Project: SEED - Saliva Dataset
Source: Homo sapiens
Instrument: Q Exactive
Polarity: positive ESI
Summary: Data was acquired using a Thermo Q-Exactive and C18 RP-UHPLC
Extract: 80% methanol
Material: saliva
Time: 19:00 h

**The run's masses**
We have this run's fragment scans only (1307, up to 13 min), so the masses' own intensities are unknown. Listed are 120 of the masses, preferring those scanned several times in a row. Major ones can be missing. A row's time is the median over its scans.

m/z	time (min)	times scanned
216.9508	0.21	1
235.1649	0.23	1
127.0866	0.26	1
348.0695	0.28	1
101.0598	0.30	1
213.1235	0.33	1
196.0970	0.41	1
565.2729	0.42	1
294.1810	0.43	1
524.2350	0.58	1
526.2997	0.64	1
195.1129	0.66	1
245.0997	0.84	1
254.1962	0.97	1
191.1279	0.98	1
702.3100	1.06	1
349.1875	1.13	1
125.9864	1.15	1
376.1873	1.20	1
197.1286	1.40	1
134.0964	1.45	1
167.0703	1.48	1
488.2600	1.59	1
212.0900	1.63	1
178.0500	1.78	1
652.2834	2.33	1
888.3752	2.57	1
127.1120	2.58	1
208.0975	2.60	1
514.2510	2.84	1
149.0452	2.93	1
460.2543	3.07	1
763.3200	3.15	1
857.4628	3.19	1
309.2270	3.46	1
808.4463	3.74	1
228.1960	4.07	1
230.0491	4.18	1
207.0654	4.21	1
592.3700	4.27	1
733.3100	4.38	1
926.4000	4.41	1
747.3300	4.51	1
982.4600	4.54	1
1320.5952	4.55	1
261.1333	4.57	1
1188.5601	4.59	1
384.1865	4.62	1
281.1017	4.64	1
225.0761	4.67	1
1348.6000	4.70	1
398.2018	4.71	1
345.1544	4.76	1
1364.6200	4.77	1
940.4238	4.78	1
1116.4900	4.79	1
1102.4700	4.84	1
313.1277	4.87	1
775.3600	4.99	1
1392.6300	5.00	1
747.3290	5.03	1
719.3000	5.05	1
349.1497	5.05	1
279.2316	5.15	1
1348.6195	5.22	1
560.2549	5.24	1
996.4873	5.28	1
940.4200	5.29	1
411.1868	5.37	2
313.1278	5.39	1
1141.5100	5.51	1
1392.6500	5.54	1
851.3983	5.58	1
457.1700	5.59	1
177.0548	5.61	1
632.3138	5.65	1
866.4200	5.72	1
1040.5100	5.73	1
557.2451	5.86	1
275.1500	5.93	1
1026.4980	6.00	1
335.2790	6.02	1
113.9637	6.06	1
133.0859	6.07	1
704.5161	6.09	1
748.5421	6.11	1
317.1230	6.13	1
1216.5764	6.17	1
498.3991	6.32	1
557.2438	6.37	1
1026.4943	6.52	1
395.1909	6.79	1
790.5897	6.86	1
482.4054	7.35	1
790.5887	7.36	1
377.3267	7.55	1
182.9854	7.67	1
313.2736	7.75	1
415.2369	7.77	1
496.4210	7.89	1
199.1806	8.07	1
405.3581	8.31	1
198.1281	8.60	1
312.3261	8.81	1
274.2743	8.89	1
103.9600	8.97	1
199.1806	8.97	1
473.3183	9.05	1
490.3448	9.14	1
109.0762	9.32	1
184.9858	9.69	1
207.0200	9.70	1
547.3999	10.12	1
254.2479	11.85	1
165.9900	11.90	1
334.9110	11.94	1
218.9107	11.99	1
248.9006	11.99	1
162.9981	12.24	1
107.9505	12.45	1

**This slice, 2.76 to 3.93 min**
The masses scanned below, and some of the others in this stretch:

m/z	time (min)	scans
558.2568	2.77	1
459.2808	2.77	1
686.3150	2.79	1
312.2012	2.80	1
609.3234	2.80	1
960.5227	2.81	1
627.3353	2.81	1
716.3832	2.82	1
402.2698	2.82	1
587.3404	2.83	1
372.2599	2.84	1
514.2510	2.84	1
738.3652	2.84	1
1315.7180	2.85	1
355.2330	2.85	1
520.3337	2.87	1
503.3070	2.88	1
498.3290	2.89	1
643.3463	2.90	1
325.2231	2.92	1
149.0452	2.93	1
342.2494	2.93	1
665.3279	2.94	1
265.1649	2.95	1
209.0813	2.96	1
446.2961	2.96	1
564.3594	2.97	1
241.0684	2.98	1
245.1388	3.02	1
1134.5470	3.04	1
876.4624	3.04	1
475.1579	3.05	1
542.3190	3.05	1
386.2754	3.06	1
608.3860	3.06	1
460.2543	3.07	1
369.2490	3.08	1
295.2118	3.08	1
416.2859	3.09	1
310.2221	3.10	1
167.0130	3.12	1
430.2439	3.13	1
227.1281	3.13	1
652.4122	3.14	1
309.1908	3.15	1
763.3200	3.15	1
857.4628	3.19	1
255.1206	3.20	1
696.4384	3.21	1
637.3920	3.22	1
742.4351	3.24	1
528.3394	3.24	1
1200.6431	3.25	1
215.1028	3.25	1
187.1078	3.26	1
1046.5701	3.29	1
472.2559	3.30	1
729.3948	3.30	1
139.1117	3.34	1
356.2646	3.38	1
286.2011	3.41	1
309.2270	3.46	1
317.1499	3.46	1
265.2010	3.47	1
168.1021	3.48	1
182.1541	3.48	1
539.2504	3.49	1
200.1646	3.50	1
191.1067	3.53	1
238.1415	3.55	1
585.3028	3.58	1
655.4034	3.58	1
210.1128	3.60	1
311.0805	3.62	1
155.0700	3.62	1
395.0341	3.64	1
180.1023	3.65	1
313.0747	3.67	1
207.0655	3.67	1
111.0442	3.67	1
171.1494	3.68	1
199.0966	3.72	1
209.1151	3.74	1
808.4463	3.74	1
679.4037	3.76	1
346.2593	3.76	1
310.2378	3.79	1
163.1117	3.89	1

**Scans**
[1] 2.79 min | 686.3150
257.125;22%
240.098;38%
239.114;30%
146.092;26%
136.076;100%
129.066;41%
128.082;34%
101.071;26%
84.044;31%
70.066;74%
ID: Ion C32H44N7O10+, likely [M+H]+ of C32H43N7O10; structure open.
Possible structures for C32H43N7O10 [M+H]+ (probability):
0.21 CC(O)C(NC(=O)C(Cc1ccc(O)cc1)NC(=O)C(CCC(N)=O)NC(=O)C(N)CCC(N)=O)C(=O)NC(Cc1ccccc1)C(=O)O (in silico)
0.79 none of these
Assigned peaks:
70.066 C4H8N+
84.044 C4H6NO+
101.071 C4H9N2O+
128.082 C5H10N3O+
129.066 C5H9N2O2+
136.076 C8H10NO+
146.092 C5H12N3O2+
240.098 C10H14N3O4+
257.125 C10H17N4O4+

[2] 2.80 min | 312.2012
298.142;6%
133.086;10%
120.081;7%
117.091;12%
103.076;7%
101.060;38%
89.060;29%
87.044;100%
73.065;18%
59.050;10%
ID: Best ion formula, uncertain: C13H30NO7+.
Possible structures for C13H26O7 [M+NH4]+ (probability):
0.07 COCCOCCOCCOCCOCCC(=O)OC
0.07 COCCOCCOCCOCCOCCOC(C)=O
0.86 none of these
Assigned peaks:
59.050 C3H7O+
73.065 C4H9O+
87.044 C4H7O2+
89.060 C4H9O2+
101.060 C5H9O2+
103.076 C5H11O2+
117.091 C6H13O2+ (loss of C7H17NO5)
133.086 C6H13O3+ (loss of C7H17NO4)

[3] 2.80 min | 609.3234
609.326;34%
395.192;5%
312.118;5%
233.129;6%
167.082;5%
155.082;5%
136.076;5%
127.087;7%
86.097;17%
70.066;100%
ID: Best ion formula, uncertain: C28H45N6O9+. Another ion of the same compound would help confirm this.
Assigned peaks:
70.066 C4H8N+
86.097 C5H12N+
127.087 C6H11N2O+
136.076 C8H10NO+
155.082 C7H11N2O2+
167.082 C8H11N2O2+
233.129 C13H17N2O2+
395.192 C18H27N4O6+
609.326 C28H45N6O9+ (precursor)

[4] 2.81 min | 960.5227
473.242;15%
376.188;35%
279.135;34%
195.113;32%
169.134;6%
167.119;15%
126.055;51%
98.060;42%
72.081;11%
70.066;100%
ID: Best ion formula, uncertain: C49H70N9O11+.
Assigned peaks:
70.066 C4H8N+
72.081 C4H10N+
98.060 C5H8NO+
126.055 C6H8NO2+
167.119 C9H15N2O+
169.134 C9H17N2O+
195.113 C10H15N2O2+

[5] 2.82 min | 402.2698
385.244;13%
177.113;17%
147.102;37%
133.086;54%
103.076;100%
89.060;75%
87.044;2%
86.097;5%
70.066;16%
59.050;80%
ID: [M+NH4]+ of C17H36O9; best candidate, uncertain: COCCOCCOCCOCCOCCOCCOCCOCCO.
Possible structures for C17H36O9 [M+NH4]+ (probability):
0.70 COCCOCCOCCOCCOCCOCCOCCOCCO
0.30 none of these
Assigned peaks:
59.050 C3H7O+
89.060 C4H9O2+
103.076 C5H11O2+
133.086 C6H13O3+
147.102 C7H15O3+
177.113 C8H17O4+
385.244 C17H37O9+ (loss of NH3)

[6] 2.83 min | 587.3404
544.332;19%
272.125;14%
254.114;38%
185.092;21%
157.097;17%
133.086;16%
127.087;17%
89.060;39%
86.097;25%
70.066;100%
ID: Best ion formula, uncertain: C26H47N6O9+.
Assigned peaks:
70.066 C4H8N+
86.097 C5H12N+
89.060 C4H9O2+
127.087 C6H11N2O+
133.086 C6H13O3+
157.097 C7H13N2O2+
185.092 C8H13N2O3+
254.114 C11H16N3O4+
272.125 C11H18N3O5+

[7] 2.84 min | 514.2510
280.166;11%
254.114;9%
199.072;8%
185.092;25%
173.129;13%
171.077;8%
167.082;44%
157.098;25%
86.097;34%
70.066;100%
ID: Ion C22H36N5O9+, likely [M+H]+ of C22H35N5O9; structure open.
Assigned peaks:
70.066 C4H8N+
86.097 C5H12N+
157.098 C7H13N2O2+
167.082 C8H11N2O2+
171.077 C7H11N2O3+
173.129 C8H17N2O2+
185.092 C8H13N2O3+
199.072 C8H11N2O4+
254.114 C11H16N3O4+
280.166 C14H22N3O3+

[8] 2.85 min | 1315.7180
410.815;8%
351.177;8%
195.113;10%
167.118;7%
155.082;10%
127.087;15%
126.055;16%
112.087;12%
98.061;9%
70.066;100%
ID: By mass alone: 167.118 C9H15N2O+, 155.082 C7H11N2O2+, 127.087 C6H11N2O+, 126.055 C6H8NO2+, 112.087 C5H10N3+, 98.061 C5H8NO+, 70.066 C4H8N+.

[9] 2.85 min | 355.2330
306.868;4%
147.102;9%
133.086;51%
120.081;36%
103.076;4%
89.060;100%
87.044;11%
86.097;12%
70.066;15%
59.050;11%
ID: By mass alone: 147.102 C7H15O3+, 133.086 C6H13O3+, 120.081 C8H10N+, 89.060 C4H9O2+, 87.044 C4H7O2+, 86.097 C5H12N+, 70.066 C4H8N+, 59.050 C3H7O+.

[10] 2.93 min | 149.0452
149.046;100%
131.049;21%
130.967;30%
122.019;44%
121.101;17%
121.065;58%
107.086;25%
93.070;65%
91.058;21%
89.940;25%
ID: No confident match or formula.

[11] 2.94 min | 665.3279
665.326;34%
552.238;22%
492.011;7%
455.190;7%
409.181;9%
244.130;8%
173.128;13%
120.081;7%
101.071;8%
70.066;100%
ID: Ion C32H46N6NaO8+, likely [M+Na]+ of C32H46N6O8; structure open. This scan alone may not settle the call.
Possible structures for C32H46N6O8 [M+Na]+ (probability):
0.07 CCC(C)C(NC(=O)C1CCCN1C(=O)CNC(=O)C1CCCN1C(=O)C1CCCN1C(=O)C(N)Cc1ccc(O)cc1)C(=O)O (in silico)
0.04 CC(C)CC(NC(=O)C1CCCN1C(=O)CNC(=O)C1CCCN1C(=O)C1CCCN1C(=O)C(N)Cc1ccc(O)cc1)C(=O)O (in silico)
0.89 none of these
Assigned peaks:
70.066 C4H8N+
101.071 C4H9N2O+
120.081 C8H10N+
173.128 C8H17N2O2+
409.181 C15H26N6NaO6+
552.238 C29H34N3O8+
665.326 C32H46N6NaO8+ (precursor)

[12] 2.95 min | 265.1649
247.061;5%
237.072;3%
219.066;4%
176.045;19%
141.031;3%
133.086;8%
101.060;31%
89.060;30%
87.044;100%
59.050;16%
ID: Composition C12H25O6+; not identified further.
Possible structures (probability):
0.33 18-Crown-6, C1COCCOCCOCCOCCOCCO1 as [M+H]+
0.05 Hexaethylene glycol, OCCOCCOCCOCCOCCOCCO as [M+H-H2O]+
0.04 1-ethoxy-1-methoxypropan-2-one, CCOC(OC)C(C)=O as [2M+H]+
0.58 none of these
Assigned peaks:
59.050 C3H7O+
87.044 C4H7O2+ (loss of C8H18O4)
89.060 C4H9O2+ (loss of C8H16O4)
101.060 C5H9O2+ (loss of C7H16O4)
133.086 C6H13O3+ (loss of C6H12O3)

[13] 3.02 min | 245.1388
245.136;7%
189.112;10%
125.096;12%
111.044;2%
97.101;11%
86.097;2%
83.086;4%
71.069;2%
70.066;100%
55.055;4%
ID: By mass alone: 125.096 C8H13O+, 97.101 C7H13+, 70.066 C4H8N+.

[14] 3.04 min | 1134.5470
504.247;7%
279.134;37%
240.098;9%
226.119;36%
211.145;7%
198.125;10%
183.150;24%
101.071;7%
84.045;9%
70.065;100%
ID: Best ion formula, uncertain: C54H76N11O16+.
Assigned peaks:
70.065 C4H8N+
84.045 C4H6NO+
101.071 C4H9N2O+
183.150 C10H19N2O+
211.145 C11H19N2O2+
226.119 C10H16N3O3+
240.098 C10H14N3O4+
279.134 C14H19N2O4+

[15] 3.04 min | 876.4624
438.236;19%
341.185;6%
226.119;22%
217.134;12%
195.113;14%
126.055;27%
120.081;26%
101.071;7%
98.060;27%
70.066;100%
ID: Best ion formula, uncertain: C44H62N9O10+.
Assigned peaks:
70.066 C4H8N+
98.060 C5H8NO+
101.071 C4H9N2O+
120.081 C8H10N+
126.055 C6H8NO2+
195.113 C10H15N2O2+
217.134 C13H17N2O+
226.119 C10H16N3O3+
341.185 C16H21N8O+

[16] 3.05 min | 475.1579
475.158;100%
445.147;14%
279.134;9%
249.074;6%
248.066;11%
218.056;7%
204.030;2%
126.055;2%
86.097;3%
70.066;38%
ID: Mass differences fit CH2O to 445.147. By mass alone: 86.097 C5H12N+, 70.066 C4H8N+.

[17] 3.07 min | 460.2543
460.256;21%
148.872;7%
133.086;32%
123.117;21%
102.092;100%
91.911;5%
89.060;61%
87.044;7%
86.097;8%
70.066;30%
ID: Formula candidates: C22H38NO9+ 0.80. If C22H38NO9+: assigned product ions: 133.086 C6H13O3+, 123.117 C9H15+, 89.060 C4H9O2+, 87.044 C4H7O2+.

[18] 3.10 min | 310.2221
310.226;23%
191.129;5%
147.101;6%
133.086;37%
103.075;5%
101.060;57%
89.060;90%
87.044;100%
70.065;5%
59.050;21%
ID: Ion C14H32NO6+, likely [M+NH4]+ of C14H28O6; structure open. Likely class: Organooxygen compounds.
Possible structures for C14H28O6 [M+NH4]+ (probability):
0.06 C1COCCCOCCOCCOCCOCCOC1 (in silico)
0.06 C1COCCOCCCOCCOCCOCCOC1 (in silico)
0.06 2,3-dimethyl-1,4,7,10,13,16-hexaoxacyclooctadecane, CC1OCCOCCOCCOCCOCCOC1C
0.03 CC1COCC(C)OCCOCCOCCOCCO1 (in silico)
0.79 none of these
Assigned peaks:
59.050 C3H7O+
87.044 C4H7O2+
89.060 C4H9O2+
101.060 C5H9O2+
103.075 C5H11O2+
133.086 C6H13O3+ (loss of C8H19NO3)
147.101 C7H15O3+ (loss of C7H17NO3)
191.129 C9H19O4+ (loss of C5H13NO2)
310.226 C14H32NO6+ (precursor)

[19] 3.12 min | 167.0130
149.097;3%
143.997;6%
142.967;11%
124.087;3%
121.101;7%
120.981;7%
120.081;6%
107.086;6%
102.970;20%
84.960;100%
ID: Likely calcium adduct ion: CaC5H7N2O2+.

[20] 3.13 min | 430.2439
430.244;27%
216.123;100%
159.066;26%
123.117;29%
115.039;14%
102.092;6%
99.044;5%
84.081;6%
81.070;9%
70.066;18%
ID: Likely COC(=O)CCC(=O)OCCN1C(C)(C)CC(OC(=O)CCC(=O)OC)CC1(C)C (C21H35NO8, [M+H]+).
Possible structures for C21H35NO8 [M+H]+ (probability):
0.77 COC(=O)CCC(=O)OCCN1C(C)(C)CC(OC(=O)CCC(=O)OC)CC1(C)C
0.23 none of these
Assigned peaks:
70.066 C4H8N+
81.070 C6H9+
84.081 C5H10N+ tetrahydropyridinium (piperidine type)
99.044 C5H7O2+
102.092 C5H12NO+
115.039 C5H7O3+ from *C(=O)CCC(=O)OC
123.117 C9H15+
159.066 C7H11O4+ from *CCOC(=O)CCC(=O)OC
216.123 C10H18NO4+
430.244 C21H36NO8+ (precursor)

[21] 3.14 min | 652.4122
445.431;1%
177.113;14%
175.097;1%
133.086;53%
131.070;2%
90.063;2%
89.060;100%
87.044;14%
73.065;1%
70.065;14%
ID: Best ion formula, uncertain: C28H62NO15+. Likely class: Organooxygen compounds.
Assigned peaks:
87.044 C4H7O2+
89.060 C4H9O2+
133.086 C6H13O3+
177.113 C8H17O4+

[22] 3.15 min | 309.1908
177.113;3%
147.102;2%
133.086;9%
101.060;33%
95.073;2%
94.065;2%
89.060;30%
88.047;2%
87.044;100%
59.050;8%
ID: Best ion formula, uncertain: C14H29O7+. Another ion of the same compound would help confirm this.
Assigned peaks:
59.050 C3H7O+
87.044 C4H7O2+
89.060 C4H9O2+
101.060 C5H9O2+
133.086 C6H13O3+ (loss of C8H16O4)

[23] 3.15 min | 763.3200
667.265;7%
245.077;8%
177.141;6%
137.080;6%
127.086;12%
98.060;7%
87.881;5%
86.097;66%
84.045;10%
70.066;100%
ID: By mass alone: 86.097 C5H12N+, 84.045 C4H6NO+, 70.066 C4H8N+.

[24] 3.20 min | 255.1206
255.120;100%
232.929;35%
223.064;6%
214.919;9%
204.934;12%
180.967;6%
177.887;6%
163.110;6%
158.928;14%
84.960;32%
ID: Likely inorganic or metal-containing ion. This scan alone may not settle the call.

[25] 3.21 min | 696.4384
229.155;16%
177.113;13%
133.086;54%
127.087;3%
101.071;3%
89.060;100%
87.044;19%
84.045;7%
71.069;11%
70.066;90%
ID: Best ion formula, uncertain: C30H66NO16+.
Assigned peaks:
87.044 C4H7O2+
89.060 C4H9O2+
133.086 C6H13O3+
177.113 C8H17O4+

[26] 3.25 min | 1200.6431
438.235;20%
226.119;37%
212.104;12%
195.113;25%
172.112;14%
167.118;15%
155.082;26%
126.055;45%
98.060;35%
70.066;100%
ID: Best ion formula, uncertain: C59H86N13O14+.
Assigned peaks:
70.066 C4H8N+
98.060 C5H8NO+
126.055 C6H8NO2+
155.082 C7H11N2O2+
167.118 C9H15N2O+
172.112 C12H14N+
195.113 C10H15N2O2+
212.104 C9H14N3O3+
226.119 C10H16N3O3+

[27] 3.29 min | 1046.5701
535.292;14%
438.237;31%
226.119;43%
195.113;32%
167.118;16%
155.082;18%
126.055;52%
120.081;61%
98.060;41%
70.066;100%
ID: By mass alone: 167.118 C9H15N2O+, 155.082 C7H11N2O2+, 126.055 C6H8NO2+, 120.081 C8H10N+, 98.060 C5H8NO+, 70.066 C4H8N+.

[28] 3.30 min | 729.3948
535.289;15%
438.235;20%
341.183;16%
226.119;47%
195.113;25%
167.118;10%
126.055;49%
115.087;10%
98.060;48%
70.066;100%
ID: Ion C35H53N8O9+, likely [M+H]+ of C35H52N8O9; structure open.
Possible structures for C35H52N8O9 [M+H]+ (probability):
0.15 NC(=O)CCC(NC(=O)C1CCCN1C(=O)C1CCCN1C(=O)C1CCCN1C(=O)C1CCCN1C(=O)C1CCCN1)C(=O)N1CCCC1C(=O)O (in silico)
0.85 none of these
Assigned peaks:
70.066 C4H8N+
98.060 C5H8NO+
115.087 C5H11N2O+
126.055 C6H8NO2+
167.118 C9H15N2O+
195.113 C10H15N2O2+
226.119 C10H16N3O3+
438.235 C20H32N5O6+

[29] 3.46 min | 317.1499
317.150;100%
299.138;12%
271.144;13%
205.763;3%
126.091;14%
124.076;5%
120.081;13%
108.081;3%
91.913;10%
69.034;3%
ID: Composition C17H21N2O4+; not identified further.
Assigned peaks:
69.034 C4H5O+
108.081 C7H10N+
120.081 C8H10N+ (loss of C9H11NO4)
124.076 C7H10NO+ (loss of C10H11NO3)
126.091 C7H12NO+ (loss of C10H9NO3)
271.144 C16H19N2O2+ (loss of CH2O2)
317.150 C17H21N2O4+ (precursor)

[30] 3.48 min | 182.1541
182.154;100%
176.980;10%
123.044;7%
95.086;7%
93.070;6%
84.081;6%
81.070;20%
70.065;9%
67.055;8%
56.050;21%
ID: Composition C11H20NO+; not identified further.
Assigned peaks:
56.050 C3H6N+ (loss of C8H14O)
67.055 C5H7+ (loss of C6H13NO)
70.065 C4H8N+ (loss of C7H12O)
81.070 C6H9+ (loss of C5H11NO)
84.081 C5H10N+ (loss of C6H10O)
93.070 C7H9+ (loss of C4H11NO)
95.086 C7H11+ (loss of C4H9NO)
182.154 C11H20NO+ (precursor)

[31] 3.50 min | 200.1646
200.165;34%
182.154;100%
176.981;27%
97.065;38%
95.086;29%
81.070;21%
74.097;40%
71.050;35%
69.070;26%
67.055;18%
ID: Ion C11H22NO2+, likely [M+H]+ of C11H21NO2; structure open.
Possible structures (probability):
0.25 11-iminoundecanoic acid, N=CCCCCCCCCCC(=O)O as [M+H]+
0.08 11-amino-10-hydroxyundecanoic acid, NCC(O)CCCCCCCCC(=O)O as [M+H-H2O]+
0.67 none of these
Assigned peaks:
67.055 C5H7+ (loss of C6H15NO2)
69.070 C5H9+ (loss of C6H13NO2)
71.050 C4H7O+ (loss of C7H15NO)
74.097 C4H12N+ (loss of C7H10O2)
81.070 C6H9+ (loss of C5H13NO2)
95.086 C7H11+ (loss of C4H11NO2)
97.065 C6H9O+ (loss of C5H13NO)
182.154 C11H20NO+ (loss of H2O)
200.165 C11H22NO2+ (precursor)

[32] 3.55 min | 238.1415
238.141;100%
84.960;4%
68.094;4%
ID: Best ion formula, uncertain: C11H21NNaO3+. This scan alone may not settle the call.

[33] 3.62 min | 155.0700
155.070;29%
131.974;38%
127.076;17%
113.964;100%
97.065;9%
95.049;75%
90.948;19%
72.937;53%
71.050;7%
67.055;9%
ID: Composition C8H11O3+; not identified further. Some main peaks are unassigned, so the spectrum may be mixed.

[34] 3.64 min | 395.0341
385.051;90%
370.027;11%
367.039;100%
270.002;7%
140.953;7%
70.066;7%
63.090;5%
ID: Mass differences fit CO to 367.039. By mass alone: 70.066 C4H8N+.

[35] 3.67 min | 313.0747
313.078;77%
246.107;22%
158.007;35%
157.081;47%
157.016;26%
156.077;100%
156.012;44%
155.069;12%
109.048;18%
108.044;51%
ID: By mass alone: 156.077 C6H10N3O2+, 108.044 C6H6NO+.

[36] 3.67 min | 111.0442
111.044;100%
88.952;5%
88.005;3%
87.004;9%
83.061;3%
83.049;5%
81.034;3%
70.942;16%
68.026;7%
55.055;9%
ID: Ion C6H7O2+, likely [M+H]+ of C6H6O2; structure open.

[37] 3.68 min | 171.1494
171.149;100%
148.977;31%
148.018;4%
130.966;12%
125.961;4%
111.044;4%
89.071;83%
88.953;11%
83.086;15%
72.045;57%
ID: Ion C9H19N2O+, likely [M+H]+ of C9H18N2O; structure open.
Possible structures for C9H18N2O [M+H]+ (probability):
0.49 3-Cyclohexyl-1,1-dimethylurea, CN(C)C(=O)NC1CCCCC1
0.51 none of these
Assigned peaks:
72.045 C3H6NO+ (loss of C6H13N)
83.086 C6H11+ (loss of C3H8N2O)
89.071 C3H9N2O+ (loss of C6H10)
171.149 C9H19N2O+ (precursor)

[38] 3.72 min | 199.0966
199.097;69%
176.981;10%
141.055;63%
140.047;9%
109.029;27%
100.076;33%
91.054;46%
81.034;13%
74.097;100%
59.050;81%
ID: Ion C10H15O4+, likely [M+H]+ of C10H14O4; structure open.
Assigned peaks:
59.050 C3H7O+ (loss of C7H8O3)
81.034 C5H5O+ (loss of C5H10O3)
91.054 C7H7+ (loss of C3H8O4)
109.029 C6H5O2+ (loss of C4H10O2)
141.055 C7H9O3+ (loss of C3H6O)
199.097 C10H15O4+ (precursor)

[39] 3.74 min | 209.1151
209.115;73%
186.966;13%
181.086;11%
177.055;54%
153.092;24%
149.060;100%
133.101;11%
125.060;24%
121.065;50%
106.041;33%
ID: Best ion formula, uncertain: C10H18NaO3+. Another ion of the same compound would help confirm this.

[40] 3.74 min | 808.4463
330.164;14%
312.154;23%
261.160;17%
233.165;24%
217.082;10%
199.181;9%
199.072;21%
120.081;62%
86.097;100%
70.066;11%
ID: Ion C38H62N7O12+, likely [M+H]+ of C38H61N7O12; structure open.
Assigned peaks:
70.066 C4H8N+
86.097 C5H12N+
120.081 C8H10N+
199.072 C8H11N2O4+
199.181 C11H23N2O+
217.082 C8H13N2O5+
233.165 C14H21N2O+
261.160 C15H21N2O2+

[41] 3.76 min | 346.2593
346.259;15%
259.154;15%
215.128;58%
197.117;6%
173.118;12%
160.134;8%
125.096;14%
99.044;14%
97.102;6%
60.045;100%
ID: Best ion formula, uncertain: C18H36NO5+. This scan alone may not settle the call.
Assigned peaks:
60.045 C2H6NO+
97.102 C7H13+
99.044 C5H7O2+
125.096 C8H13O+
160.134 C8H18NO2+ (loss of C10H18O3)
173.118 C9H17O3+ (loss of C9H19NO2)
215.128 C11H19O4+ (loss of C7H17NO)
259.154 C13H23O5+ (loss of C5H13N)
346.259 C18H36NO5+ (precursor)

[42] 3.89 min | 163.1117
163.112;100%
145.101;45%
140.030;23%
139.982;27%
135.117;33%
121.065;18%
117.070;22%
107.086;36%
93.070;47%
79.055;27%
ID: Composition C11H15O+; not identified further.
Assigned peaks:
79.055 C6H7+ (loss of C5H8O)
93.070 C7H9+ (loss of C4H6O)
107.086 C8H11+ (loss of C3H4O)
117.070 C9H9+ (loss of C2H6O)
121.065 C8H9O+ (loss of C3H6)
135.117 C10H15+ (loss of CO)
145.101 C11H13+ (loss of H2O)
163.112 C11H15O+ (precursor)

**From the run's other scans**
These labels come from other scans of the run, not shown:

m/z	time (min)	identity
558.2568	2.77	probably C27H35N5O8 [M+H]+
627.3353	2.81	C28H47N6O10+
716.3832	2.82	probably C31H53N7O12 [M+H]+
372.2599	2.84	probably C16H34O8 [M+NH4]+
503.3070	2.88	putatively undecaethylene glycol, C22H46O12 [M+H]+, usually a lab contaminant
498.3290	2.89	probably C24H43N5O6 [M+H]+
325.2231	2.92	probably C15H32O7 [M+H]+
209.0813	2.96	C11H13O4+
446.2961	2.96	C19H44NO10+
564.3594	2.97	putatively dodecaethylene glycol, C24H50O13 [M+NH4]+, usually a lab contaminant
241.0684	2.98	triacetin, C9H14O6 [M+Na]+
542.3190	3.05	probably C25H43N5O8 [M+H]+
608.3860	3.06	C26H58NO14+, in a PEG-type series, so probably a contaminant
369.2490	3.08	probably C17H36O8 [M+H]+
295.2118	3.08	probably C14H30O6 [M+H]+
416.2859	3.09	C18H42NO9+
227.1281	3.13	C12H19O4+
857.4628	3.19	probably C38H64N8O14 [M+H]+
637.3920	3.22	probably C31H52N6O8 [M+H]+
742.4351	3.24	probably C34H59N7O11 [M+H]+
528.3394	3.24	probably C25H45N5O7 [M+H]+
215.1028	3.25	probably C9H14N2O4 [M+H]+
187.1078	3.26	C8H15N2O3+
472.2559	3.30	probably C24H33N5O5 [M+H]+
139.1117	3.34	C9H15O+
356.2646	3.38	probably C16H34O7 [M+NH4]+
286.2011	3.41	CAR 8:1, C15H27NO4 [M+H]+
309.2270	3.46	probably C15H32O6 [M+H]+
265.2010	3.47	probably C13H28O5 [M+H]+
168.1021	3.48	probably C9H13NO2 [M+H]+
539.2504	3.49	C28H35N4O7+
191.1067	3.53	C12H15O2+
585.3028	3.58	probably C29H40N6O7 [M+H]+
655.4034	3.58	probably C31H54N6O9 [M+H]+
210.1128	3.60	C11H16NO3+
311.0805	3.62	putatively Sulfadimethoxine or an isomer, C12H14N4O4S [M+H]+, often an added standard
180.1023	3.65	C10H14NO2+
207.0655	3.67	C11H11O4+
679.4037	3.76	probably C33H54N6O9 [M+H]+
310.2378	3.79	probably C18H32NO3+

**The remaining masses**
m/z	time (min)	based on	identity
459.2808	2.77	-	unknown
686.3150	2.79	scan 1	probably C32H43N7O10 [M+H]+
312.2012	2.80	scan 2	tentatively C13H30NO7+
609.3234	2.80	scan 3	tentatively C28H45N6O9+
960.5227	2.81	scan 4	tentatively C49H70N9O11+
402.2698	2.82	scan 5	tentatively COCCOCCOCCOCCOCCOCCOCCOCCO, C17H36O9 [M+NH4]+, usually a lab contaminant
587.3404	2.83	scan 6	tentatively C26H47N6O9+
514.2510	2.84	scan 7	probably C22H35N5O9 [M+H]+
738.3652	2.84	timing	probably [M+Na]+ of the molecule that gives 716.3832 (C31H53N7O12)
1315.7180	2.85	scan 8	unknown
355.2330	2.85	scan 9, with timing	probably [M+H]+ of the molecule that gives 372.2599 (C16H34O8)
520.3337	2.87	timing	probably [M+NH4]+ of the molecule that gives 503.3070 (putatively undecaethylene glycol), usually a lab contaminant
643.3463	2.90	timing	probably [M+H]+ of the molecule that gives 665.3279 (C32H46N6O8)
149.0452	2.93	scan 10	unknown
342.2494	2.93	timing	probably [M+NH4]+ of the molecule that gives 325.2231 (C15H32O7)
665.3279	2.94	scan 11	probably C32H46N6O8 [M+Na]+
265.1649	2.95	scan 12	C12H25O6+
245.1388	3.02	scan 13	unknown
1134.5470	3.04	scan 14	tentatively C54H76N11O16+
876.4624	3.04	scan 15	tentatively C44H62N9O10+
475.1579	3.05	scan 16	unknown
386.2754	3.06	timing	probably [M+NH4]+ of the molecule that gives 369.2490 (C17H36O8)
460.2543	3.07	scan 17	unknown
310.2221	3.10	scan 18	probably C14H28O6 [M+NH4]+
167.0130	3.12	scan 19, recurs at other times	probably a calcium adduct ion (perhaps background, or a peak's tail)
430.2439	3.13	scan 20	likely COC(=O)CCC(=O)OCCN1C(C)(C)CC(OC(=O)CCC(=O)OC)CC1(C)C, C21H35NO8 [M+H]+, usually a lab contaminant
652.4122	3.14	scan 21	tentatively C28H62NO15+, in a PEG-type series, so probably a contaminant
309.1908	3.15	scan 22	tentatively C14H29O7+
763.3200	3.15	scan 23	unknown
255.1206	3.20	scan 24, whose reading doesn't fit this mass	unknown
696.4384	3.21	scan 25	tentatively C30H66NO16+, in a PEG-type series, so probably a contaminant
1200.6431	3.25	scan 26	tentatively C59H86N13O14+
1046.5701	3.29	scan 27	unknown
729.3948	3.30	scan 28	probably C35H52N8O9 [M+H]+
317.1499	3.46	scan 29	C17H21N2O4+
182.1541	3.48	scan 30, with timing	probably [M+H-H2O]+ of the molecule that gives 200.1646 (C11H21NO2)
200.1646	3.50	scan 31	probably C11H21NO2 [M+H]+
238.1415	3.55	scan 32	tentatively C11H21NNaO3+
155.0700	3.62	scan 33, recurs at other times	probably C8H11O3+ (the spectrum may be mixed) (perhaps background, or a peak's tail)
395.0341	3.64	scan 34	unknown
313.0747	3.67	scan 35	unknown
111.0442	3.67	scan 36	probably C6H6O2 [M+H]+
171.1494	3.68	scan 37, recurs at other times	probably C9H18N2O [M+H]+ (perhaps background, or a peak's tail)
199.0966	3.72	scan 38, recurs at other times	probably C10H14O4 [M+H]+ (perhaps background, or a peak's tail)
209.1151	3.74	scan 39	tentatively C10H18NaO3+
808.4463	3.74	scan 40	probably C38H61N7O12 [M+H]+
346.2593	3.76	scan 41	tentatively C18H36NO5+
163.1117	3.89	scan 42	C11H15O+

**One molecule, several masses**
- At 2.82 min, 2 masses probably come from one molecule, C31H53N7O12: 716.3832 [M+H]+ and 738.3652 [M+Na]+.
- At 2.84 min, 2 masses probably come from one molecule, C16H34O8: 372.2599 [M+NH4]+ and 355.2330 [M+H]+.
- At 2.88 min, 2 masses probably come from one molecule, putatively undecaethylene glycol (C22H46O12), usually a lab contaminant: 503.3070 [M+H]+ and 520.3337 [M+NH4]+.
- At 2.92 min, 2 masses probably come from one molecule, C15H32O7: 325.2231 [M+H]+ and 342.2494 [M+NH4]+.
- At 2.94 min, 2 masses probably come from one molecule, C32H46N6O8: 665.3279 [M+Na]+ and 643.3463 [M+H]+.
- At 3.08 min, 2 masses probably come from one molecule, C17H36O8: 369.2490 [M+H]+ and 386.2754 [M+NH4]+.
- At 3.50 min, 2 masses probably come from one molecule, C11H21NO2: 200.1646 [M+H]+ and 182.1541 [M+H-H2O]+.